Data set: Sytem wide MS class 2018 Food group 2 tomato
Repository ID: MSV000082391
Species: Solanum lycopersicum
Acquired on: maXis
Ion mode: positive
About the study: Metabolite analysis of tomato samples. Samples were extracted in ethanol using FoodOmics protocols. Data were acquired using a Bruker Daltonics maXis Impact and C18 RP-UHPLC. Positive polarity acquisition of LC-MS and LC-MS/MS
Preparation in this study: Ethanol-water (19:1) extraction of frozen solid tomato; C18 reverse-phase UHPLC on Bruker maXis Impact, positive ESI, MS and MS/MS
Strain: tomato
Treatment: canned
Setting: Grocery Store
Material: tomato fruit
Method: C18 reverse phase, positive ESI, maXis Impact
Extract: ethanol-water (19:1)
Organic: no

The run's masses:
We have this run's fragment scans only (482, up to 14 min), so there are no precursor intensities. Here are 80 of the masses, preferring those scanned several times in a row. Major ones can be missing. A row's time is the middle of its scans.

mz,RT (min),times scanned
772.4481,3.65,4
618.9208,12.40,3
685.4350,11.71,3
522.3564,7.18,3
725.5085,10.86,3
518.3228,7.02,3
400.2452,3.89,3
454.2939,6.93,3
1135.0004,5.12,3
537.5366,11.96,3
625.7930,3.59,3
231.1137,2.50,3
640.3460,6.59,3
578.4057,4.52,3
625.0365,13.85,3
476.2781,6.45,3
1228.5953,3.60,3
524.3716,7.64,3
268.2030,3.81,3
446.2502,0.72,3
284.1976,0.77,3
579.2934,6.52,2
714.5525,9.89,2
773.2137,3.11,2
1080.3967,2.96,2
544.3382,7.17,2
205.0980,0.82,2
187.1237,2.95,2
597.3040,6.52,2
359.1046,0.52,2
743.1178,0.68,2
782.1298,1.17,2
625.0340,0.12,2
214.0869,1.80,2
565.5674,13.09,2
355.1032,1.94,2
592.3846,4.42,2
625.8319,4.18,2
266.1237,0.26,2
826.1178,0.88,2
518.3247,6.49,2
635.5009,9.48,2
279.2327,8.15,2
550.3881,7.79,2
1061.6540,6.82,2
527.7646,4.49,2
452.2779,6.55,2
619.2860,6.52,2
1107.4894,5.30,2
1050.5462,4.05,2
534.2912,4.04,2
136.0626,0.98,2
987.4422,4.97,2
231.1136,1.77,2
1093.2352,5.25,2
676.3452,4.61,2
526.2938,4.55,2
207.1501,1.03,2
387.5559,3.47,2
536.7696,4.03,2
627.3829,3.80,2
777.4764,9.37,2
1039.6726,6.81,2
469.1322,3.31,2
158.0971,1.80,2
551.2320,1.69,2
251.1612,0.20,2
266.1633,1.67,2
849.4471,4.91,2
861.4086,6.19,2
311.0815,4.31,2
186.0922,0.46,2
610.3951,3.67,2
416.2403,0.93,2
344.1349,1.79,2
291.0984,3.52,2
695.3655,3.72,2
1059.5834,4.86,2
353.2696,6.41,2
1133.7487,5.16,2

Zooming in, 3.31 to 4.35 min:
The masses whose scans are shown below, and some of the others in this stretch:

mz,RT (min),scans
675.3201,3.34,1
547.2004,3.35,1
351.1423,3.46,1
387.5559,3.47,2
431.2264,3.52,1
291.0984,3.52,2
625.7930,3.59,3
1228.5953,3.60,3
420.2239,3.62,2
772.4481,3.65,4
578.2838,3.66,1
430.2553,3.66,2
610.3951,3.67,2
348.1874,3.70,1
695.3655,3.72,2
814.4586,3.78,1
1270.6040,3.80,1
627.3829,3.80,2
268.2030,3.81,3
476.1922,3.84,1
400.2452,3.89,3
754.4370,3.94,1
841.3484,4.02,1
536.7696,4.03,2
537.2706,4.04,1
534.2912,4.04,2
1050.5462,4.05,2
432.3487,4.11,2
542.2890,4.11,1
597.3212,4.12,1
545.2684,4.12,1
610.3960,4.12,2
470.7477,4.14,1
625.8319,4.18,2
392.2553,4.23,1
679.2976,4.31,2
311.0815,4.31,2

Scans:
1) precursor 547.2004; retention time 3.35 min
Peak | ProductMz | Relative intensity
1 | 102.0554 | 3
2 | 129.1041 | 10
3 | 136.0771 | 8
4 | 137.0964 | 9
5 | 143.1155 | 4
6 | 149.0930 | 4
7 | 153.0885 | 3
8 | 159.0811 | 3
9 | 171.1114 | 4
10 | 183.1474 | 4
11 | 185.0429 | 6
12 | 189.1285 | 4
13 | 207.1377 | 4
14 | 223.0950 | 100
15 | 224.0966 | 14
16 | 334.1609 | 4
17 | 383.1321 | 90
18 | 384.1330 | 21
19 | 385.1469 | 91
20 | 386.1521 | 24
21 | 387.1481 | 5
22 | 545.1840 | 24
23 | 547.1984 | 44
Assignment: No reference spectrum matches. Formula: undetermined. Neutral losses: C6H10O5 to 385.1469, C12H20O10 to 223.0950. Low-mass fragments fit 136.0771 C8H10NO+.

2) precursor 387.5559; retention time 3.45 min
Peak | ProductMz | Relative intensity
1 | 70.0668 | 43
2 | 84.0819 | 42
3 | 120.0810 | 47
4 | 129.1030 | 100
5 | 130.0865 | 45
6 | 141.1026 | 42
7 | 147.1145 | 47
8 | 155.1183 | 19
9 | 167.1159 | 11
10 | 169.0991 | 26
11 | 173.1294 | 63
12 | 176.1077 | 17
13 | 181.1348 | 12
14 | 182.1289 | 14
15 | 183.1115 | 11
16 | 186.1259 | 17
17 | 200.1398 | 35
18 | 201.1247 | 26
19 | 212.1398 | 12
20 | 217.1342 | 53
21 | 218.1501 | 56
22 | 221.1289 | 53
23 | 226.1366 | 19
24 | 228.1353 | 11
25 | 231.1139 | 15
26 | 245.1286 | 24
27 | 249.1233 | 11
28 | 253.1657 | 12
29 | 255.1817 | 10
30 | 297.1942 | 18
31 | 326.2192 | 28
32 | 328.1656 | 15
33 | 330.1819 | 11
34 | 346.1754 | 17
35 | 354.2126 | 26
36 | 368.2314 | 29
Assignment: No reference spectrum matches. Formula: undetermined. Low-mass fragments fit 173.1294 C8H17N2O2+, 129.1030 C6H13N2O+, 120.0810 C8H10N+, 84.0819 C5H10N+.

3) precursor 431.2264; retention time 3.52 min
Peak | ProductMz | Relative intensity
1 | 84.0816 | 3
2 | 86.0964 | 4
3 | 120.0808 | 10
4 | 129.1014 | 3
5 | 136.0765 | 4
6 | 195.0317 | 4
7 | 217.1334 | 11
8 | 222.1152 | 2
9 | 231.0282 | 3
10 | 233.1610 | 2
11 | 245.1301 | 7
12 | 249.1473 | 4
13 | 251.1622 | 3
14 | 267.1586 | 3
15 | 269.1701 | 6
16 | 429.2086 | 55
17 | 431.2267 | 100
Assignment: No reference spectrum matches. Formula: undetermined. Low-mass fragments fit 136.0765 C8H10NO+, 120.0808 C8H10N+, 86.0964 C5H12N+, 84.0816 C5H10N+.

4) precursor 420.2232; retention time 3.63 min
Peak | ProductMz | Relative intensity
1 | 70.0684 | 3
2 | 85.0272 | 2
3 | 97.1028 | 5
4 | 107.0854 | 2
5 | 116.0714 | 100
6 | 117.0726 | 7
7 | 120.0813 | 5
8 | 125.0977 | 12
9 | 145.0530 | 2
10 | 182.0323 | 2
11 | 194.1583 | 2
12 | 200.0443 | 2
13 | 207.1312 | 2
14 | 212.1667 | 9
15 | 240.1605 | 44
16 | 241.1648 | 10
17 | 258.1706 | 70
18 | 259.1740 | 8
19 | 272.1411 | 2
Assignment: Likely formula C19H33NO9 ([M+H]+, ion C19H34NO9+). Confidence 0.90.
Peak formulas, by exact mass: 116.0714: C5H10NO2+; 120.0813: C8H10N+; 125.0977: C8H13O+; 212.1667: C12H22NO2+; 240.1605: C13H22NO3+; 258.1706: C13H24NO4+

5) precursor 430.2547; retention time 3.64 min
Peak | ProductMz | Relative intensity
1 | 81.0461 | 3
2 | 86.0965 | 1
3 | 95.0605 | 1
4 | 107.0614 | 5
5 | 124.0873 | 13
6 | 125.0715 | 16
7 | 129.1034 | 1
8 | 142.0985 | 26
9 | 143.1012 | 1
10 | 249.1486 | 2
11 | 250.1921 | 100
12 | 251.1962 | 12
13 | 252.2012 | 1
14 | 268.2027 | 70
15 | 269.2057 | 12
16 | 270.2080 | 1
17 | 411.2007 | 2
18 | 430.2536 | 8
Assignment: Likely formula C20H35N3O7 ([M+H]+, ion C20H36N3O7+). Confidence 0.99. Class: Fatty Acyls.
Peak formulas, by exact mass: 107.0614: C6H7N2+; 124.0873: C6H10N3+; 125.0715: C6H9N2O+; 142.0985: C6H12N3O+; 250.1921: C14H24N3O+; 268.2027: C14H26N3O2+; 430.2536: C20H36N3O7+ (precursor)
Chance of each structure for C20H35N3O7 [M+H]+: 0.22 CCCCCCCC(=O)NC(COC1OC(CO)C(O)C(O)C1O)Cc1cnc[nH]1 (in silico); 0.78 other

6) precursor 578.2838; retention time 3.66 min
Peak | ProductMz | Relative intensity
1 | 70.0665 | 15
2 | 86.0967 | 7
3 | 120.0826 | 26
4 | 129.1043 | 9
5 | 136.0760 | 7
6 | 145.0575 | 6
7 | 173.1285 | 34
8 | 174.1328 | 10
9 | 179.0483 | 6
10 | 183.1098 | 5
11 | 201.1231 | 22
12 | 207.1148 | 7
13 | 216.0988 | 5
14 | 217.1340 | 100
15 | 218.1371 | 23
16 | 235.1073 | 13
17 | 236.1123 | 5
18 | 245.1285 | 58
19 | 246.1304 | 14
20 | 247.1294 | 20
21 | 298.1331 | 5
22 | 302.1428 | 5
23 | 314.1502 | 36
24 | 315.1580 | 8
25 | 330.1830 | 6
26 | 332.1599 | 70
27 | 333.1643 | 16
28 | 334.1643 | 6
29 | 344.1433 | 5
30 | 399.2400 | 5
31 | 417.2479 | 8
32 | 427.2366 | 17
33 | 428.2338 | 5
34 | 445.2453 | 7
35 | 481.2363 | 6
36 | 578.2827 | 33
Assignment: Likely formula C27H39N5O9 ([M+H]+, ion C27H40N5O9+). Confidence 0.99.
Peak formulas, by exact mass: 86.0967: C5H12N+; 136.0760: C8H10NO+; 173.1285: C8H17N2O2+; 183.1098: C4H15N4O4+; 207.1148: C11H15N2O2+; 216.0988: C8H14N3O4+; 217.1340: C13H17N2O+; 245.1285: C12H15N5O+•; 247.1294: C10H19N2O5+; 314.1502: C17H20N3O3+; 315.1580: C14H23N2O6+; 330.1830: C18H24N3O3+; 344.1433: C9H22N5O9+; 578.2827: C27H40N5O9+ (precursor)
Chance of each structure for C27H39N5O9 [M+H]+: 0.11 CCC(C)C(NC(=O)C(CO)NC(=O)C(Cc1ccccc1)NC(=O)C1CCCN1)C(=O)NC(CC(=O)O)C(=O)O (in silico); 0.05 CC(C)CC(NC(=O)C(CO)NC(=O)C(Cc1ccccc1)NC(=O)C1CCCN1)C(=O)NC(CC(=O)O)C(=O)O (in silico); 0.84 other

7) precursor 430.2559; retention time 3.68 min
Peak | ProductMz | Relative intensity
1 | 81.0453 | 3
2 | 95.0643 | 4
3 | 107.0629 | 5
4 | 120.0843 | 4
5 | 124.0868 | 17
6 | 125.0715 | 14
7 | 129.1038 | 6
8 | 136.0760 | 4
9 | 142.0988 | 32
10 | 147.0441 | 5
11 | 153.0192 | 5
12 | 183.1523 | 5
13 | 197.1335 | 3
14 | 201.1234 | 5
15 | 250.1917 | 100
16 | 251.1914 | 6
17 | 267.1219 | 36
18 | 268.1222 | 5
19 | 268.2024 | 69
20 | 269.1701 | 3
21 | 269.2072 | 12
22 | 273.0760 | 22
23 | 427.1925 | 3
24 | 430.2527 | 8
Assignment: Likely formula C20H35N3O7 ([M+H]+, ion C20H36N3O7+). Confidence 0.96. Class: Fatty Acyls.
Peak formulas, by exact mass: 124.0868: C6H10N3+; 125.0715: C6H9N2O+; 129.1038: C6H13N2O+; 142.0988: C6H12N3O+; 147.0441: C9H7O2+; 153.0192: C7H5O4+; 250.1917: C14H24N3O+; 267.1219: C12H17N3O4+•; 268.2024: C14H26N3O2+; 430.2527: C20H36N3O7+ (precursor)
Chance of each structure for C20H35N3O7 [M+H]+: 0.22 CCCCCCCC(=O)NC(COC1OC(CO)C(O)C(O)C1O)Cc1cnc[nH]1 (in silico); 0.78 other

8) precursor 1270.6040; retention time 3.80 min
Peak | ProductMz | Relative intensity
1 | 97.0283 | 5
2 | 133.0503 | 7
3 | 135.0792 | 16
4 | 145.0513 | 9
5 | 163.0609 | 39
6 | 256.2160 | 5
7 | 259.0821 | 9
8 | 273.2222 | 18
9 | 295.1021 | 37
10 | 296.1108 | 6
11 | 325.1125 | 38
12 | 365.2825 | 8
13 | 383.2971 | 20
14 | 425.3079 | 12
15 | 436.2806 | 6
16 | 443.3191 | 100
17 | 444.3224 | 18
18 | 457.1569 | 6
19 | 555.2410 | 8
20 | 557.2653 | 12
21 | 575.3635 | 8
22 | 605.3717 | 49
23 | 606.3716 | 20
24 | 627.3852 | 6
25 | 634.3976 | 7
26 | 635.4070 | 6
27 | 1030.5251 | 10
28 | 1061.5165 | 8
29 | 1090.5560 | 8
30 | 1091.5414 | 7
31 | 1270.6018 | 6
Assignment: Ion formula C58H96NO29+; adduct and structure open. Confidence 0.95. Class: Steroids and steroid derivatives.
Peak formulas, by exact mass: 97.0283: C5H5O2+; 133.0503: C5H9O4+; 145.0513: C6H9O4+; 163.0609: C6H11O5+; 259.0821: C11H15O7+; 273.2222: C19H29O+; 295.1021: C21H13NO+•; 325.1125: C22H15NO2+•; 383.2971: C26H39O2+; 425.3079: C28H41O3+; 443.3191: C28H43O4+; 457.1569: C17H29O14+; 1030.5251: C50H80NO21+; 1090.5560: C45H88NO28+; 1091.5414: C45H87O29+; 1270.6018: C58H96NO29+ (precursor)

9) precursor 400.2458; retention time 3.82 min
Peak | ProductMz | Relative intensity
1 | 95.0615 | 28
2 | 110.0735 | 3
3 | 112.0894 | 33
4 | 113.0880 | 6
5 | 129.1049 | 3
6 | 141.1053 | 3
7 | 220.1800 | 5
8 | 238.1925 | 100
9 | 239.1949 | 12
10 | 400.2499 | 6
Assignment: Likely formula C19H33N3O6 ([M+H]+, ion C19H34N3O6+). Confidence 0.93.
Peak formulas, by exact mass: 95.0615: C5H7N2+; 238.1925: C13H24N3O+; 400.2499: C19H34N3O6+ (precursor)
Chance of each structure for C19H33N3O6 [M+H]+: 0.18 CCCCCCCC(=O)NCCc1cncn1C1OC(CO)C(O)C(O)C1O (in silico); 0.82 other

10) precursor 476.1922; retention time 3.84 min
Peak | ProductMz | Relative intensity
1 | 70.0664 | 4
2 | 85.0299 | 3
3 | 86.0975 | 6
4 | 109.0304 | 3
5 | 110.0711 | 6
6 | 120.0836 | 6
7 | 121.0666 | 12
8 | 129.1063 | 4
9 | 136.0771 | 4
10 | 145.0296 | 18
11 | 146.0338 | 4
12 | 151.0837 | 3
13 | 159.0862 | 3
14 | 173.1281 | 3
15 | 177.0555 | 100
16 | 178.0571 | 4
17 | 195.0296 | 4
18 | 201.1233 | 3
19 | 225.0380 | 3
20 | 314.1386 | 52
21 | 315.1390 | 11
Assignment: Ion formula C24H30NO9+; adduct and structure open. Confidence 1.00. Class: Organooxygen compounds.
Peak formulas, by exact mass: 86.0975: C5H12N+; 136.0771: C8H10NO+; 145.0296: C9H5O2+; 177.0555: C10H9O3+; 195.0296: C9H7O5+; 314.1386: C15H22O7+•; 315.1390: C22H19O2+

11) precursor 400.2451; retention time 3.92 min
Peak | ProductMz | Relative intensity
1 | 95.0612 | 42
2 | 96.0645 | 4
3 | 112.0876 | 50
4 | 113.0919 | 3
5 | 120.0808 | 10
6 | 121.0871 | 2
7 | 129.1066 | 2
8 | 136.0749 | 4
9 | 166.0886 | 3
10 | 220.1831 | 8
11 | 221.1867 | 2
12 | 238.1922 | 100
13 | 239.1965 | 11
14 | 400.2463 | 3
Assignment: Likely formula C19H33N3O6 ([M+H]+, ion C19H34N3O6+). Confidence 0.93.
Peak formulas, by exact mass: 95.0612: C5H7N2+; 112.0876: C5H10N3+; 120.0808: C8H10N+; 238.1922: C13H24N3O+; 400.2463: C19H34N3O6+ (precursor)
Chance of each structure for C19H33N3O6 [M+H]+: 0.18 CCCCCCCC(=O)NCCc1cncn1C1OC(CO)C(O)C(O)C1O (in silico); 0.82 other

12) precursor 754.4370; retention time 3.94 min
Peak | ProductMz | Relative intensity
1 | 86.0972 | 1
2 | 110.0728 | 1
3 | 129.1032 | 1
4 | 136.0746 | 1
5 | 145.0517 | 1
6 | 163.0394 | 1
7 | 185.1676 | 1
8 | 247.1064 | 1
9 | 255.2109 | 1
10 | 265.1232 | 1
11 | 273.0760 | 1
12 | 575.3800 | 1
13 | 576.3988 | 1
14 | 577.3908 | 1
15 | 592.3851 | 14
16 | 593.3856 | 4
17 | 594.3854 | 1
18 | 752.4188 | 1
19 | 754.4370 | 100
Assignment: Tentatively the lipid Hex2Cer 25:3;O2 (C37H65NO13, [M+Na]+). Confidence 0.60.
Peak formulas, by exact mass: 86.0972: C5H12N+; 136.0746: C6H11NNaO+; 163.0394: C9H7O3+; 265.1232: C18H17O2+; 592.3851: C31H55NNaO8+; 754.4370: C37H65NNaO13+ (precursor)

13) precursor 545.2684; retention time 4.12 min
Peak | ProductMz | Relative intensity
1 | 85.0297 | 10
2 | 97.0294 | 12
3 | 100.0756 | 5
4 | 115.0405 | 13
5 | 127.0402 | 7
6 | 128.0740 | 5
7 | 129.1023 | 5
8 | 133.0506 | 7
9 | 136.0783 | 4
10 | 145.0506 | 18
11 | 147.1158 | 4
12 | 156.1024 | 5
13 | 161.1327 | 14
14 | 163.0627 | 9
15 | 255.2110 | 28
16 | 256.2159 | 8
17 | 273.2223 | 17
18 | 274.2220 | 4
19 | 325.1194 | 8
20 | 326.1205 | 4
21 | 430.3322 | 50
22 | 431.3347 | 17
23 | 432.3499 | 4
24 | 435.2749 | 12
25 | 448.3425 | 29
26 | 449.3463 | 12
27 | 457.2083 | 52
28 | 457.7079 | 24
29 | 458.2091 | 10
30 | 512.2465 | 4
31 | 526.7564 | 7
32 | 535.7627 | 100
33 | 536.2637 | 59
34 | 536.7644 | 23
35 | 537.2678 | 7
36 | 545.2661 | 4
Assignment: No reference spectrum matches. Formula: undetermined. Low-mass fragments fit 161.1327 C12H17+, 127.0402 C6H7O3+, 97.0294 C5H5O2+.

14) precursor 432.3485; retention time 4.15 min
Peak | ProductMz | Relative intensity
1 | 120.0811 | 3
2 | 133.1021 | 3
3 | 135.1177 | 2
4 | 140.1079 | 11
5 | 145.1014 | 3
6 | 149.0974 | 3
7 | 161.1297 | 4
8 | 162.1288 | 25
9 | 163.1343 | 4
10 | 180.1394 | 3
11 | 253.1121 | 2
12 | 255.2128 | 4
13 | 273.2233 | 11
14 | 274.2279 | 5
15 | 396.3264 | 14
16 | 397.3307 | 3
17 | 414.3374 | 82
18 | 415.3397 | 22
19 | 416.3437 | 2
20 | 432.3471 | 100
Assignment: Ion formula C27H46NO3+; adduct and structure open. Confidence 1.00.
Peak formulas, by exact mass: 140.1079: C8H14NO+; 162.1288: C11H16N+; 180.1394: C11H18NO+; 255.2128: C19H27+; 273.2233: C19H29O+; 396.3264: C27H42NO+ (2 H2O lost); 414.3374: C27H44NO2+ (H2O lost); 432.3471: C27H46NO3+ (precursor)

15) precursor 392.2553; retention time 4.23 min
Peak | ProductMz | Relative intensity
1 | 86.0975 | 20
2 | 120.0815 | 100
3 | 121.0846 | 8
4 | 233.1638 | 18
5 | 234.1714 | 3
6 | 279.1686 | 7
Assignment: [M+H]+ of C21H33N3O4; a weak lead is Phe-Leu-Ile, CCC(C)C(NC(=O)C(CC(C)C)NC(=O)C(N)Cc1ccccc1)C(=O)O or something close to it. Confidence 0.53.
Peak formulas, by exact mass: 86.0975: C5H12N+; 120.0815: C8H10N+

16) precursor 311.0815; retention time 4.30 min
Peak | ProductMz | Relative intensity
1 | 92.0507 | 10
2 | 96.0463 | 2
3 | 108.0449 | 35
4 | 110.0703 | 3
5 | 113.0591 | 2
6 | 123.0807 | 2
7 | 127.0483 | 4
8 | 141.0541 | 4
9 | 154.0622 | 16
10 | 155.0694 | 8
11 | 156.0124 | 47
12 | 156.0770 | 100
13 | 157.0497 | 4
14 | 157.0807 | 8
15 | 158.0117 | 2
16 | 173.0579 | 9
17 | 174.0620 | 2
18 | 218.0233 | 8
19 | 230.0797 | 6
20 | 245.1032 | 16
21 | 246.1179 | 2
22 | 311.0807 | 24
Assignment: Likely Sulfadimethoxine, COc1cc(NS(=O)(=O)c2ccc(N)cc2)nc(OC)n1 (C12H14N4O4S, [M+H]+). Confidence 0.78.
Peak formulas, by exact mass: 92.0507: C6H6N+ from *c1ccc(N)cc1; 108.0449: C6H6NO+; 154.0622: C6H8N3O2+ from *Nc1cc(OC)nc(OC)n1; 156.0124: C6H6NO2S+ from *S(=O)(=O)c1ccc(N)cc1; 156.0770: C6H10N3O2+ from *Nc1cc(OC)nc(OC)n1; 157.0497: C7H9O4+; 218.0233: C6H8N3O4S+ from *S(=O)(=O)Nc1cc(OC)nc(OC)n1; 311.0807: C12H15N4O4S+ (precursor)
Chance of each structure for C12H14N4O4S [M+H]+: 0.78 Sulfadimethoxine, COc1cc(NS(=O)(=O)c2ccc(N)cc2)nc(OC)n1; 0.09 sulphamoprine, COc1cc(OC)nc(NS(=O)(=O)c2ccc(N)cc2)n1; 0.05 Sulfadoxine, COc1ncnc(NS(=O)(=O)c2ccc(N)cc2)c1OC; 0.08 other

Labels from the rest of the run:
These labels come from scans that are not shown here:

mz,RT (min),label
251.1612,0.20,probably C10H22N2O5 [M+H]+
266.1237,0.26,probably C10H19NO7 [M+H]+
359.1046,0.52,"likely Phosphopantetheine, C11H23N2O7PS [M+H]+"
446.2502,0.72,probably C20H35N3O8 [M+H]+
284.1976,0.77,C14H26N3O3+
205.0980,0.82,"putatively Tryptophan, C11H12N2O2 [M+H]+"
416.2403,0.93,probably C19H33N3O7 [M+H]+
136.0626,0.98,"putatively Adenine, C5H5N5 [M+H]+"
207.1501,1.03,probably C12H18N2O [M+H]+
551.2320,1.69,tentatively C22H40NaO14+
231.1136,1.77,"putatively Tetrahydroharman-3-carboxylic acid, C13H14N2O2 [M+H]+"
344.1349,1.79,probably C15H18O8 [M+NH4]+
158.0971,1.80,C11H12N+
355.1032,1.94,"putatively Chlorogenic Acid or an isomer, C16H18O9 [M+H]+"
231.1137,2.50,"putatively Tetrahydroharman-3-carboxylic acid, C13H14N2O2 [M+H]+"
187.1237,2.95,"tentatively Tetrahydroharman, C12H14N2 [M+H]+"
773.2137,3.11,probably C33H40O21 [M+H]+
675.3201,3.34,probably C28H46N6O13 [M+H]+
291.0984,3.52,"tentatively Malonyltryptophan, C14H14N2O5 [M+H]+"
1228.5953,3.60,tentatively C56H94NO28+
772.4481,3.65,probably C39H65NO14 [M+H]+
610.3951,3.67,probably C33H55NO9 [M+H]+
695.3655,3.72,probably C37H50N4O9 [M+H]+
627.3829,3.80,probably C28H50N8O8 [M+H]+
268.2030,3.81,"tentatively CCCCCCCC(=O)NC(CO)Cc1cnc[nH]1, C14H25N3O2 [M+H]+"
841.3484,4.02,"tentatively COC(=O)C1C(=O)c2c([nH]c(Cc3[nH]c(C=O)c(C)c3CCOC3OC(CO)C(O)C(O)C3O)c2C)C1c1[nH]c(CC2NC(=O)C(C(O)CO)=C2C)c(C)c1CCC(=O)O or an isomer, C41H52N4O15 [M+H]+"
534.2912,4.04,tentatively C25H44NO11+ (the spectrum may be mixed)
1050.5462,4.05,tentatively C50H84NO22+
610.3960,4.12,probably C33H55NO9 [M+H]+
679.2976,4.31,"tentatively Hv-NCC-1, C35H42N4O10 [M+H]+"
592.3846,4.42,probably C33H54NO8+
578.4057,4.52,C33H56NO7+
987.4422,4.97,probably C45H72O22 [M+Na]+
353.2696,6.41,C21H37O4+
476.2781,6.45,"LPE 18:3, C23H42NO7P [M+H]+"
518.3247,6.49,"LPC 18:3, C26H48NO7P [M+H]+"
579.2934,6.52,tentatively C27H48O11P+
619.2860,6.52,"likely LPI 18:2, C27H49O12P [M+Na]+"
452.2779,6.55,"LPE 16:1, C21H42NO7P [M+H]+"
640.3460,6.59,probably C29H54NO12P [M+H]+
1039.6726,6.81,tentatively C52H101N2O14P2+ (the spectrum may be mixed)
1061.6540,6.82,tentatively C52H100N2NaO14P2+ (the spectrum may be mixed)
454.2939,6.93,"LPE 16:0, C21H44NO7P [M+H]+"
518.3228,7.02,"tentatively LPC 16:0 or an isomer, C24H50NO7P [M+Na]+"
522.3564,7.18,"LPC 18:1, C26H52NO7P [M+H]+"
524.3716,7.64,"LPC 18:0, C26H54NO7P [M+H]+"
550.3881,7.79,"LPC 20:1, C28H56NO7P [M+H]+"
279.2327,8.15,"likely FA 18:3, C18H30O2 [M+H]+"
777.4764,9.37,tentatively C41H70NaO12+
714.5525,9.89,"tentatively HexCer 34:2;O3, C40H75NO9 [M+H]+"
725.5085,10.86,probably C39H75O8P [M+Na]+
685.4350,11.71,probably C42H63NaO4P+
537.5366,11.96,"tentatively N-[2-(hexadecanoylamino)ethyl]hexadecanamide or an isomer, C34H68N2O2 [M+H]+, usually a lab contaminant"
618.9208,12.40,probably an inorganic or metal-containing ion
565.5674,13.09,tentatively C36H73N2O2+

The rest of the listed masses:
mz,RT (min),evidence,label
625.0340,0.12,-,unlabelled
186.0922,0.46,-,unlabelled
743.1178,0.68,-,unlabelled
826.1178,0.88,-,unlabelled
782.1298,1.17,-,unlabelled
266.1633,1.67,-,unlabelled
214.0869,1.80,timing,probably [M+H-NH3]+ of the molecule that gives 231.1136 (putatively Tetrahydroharman-3-carboxylic acid)
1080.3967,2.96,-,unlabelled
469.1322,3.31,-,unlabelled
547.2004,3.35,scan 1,unlabelled
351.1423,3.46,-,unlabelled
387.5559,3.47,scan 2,unlabelled
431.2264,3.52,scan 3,unlabelled
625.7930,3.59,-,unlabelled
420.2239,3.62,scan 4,probably C19H33NO9 [M+H]+
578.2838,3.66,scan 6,probably C27H39N5O9 [M+H]+
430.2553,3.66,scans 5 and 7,probably C20H35N3O7 [M+H]+
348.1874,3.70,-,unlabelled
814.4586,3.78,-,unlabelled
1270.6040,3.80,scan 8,C58H96NO29+
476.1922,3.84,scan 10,C24H30NO9+
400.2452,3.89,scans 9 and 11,probably C19H33N3O6 [M+H]+
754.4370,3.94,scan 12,"tentatively Hex2Cer 25:3;O2, C37H65NO13 [M+Na]+"
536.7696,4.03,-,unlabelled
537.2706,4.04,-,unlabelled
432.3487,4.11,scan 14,C27H46NO3+
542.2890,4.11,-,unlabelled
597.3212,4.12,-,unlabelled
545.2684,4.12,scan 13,unlabelled
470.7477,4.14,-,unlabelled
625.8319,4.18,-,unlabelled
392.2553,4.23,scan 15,"tentatively Phe-Leu-Ile or an isomer, C21H33N3O4 [M+H]+"
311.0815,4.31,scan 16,"likely Sulfadimethoxine, C12H14N4O4S [M+H]+, often an added standard"
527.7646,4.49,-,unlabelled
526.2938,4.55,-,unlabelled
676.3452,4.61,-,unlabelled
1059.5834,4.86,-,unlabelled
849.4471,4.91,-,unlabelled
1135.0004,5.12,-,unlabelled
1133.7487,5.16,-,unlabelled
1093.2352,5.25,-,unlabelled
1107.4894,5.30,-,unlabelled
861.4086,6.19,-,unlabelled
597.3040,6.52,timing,probably [M+H]+ of the molecule that gives 619.2860 (likely LPI 18:2)
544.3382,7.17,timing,probably [M+Na]+ of the molecule that gives 522.3564 (LPC 18:1)
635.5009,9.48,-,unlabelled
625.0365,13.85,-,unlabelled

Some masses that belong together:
- At 1.77 min, 2 masses probably come from one molecule, putatively Tetrahydroharman-3-carboxylic acid (C13H14N2O2): 231.1136 [M+H]+ and 214.0869 [M+H-NH3]+.
- At 6.52 min, 2 masses probably come from one molecule, likely LPI 18:2 (C27H49O12P): 619.2860 [M+Na]+ and 597.3040 [M+H]+.
- At 7.18 min, 2 masses probably come from one molecule, LPC 18:1 (C26H52NO7P): 522.3564 [M+H]+ and 544.3382 [M+Na]+.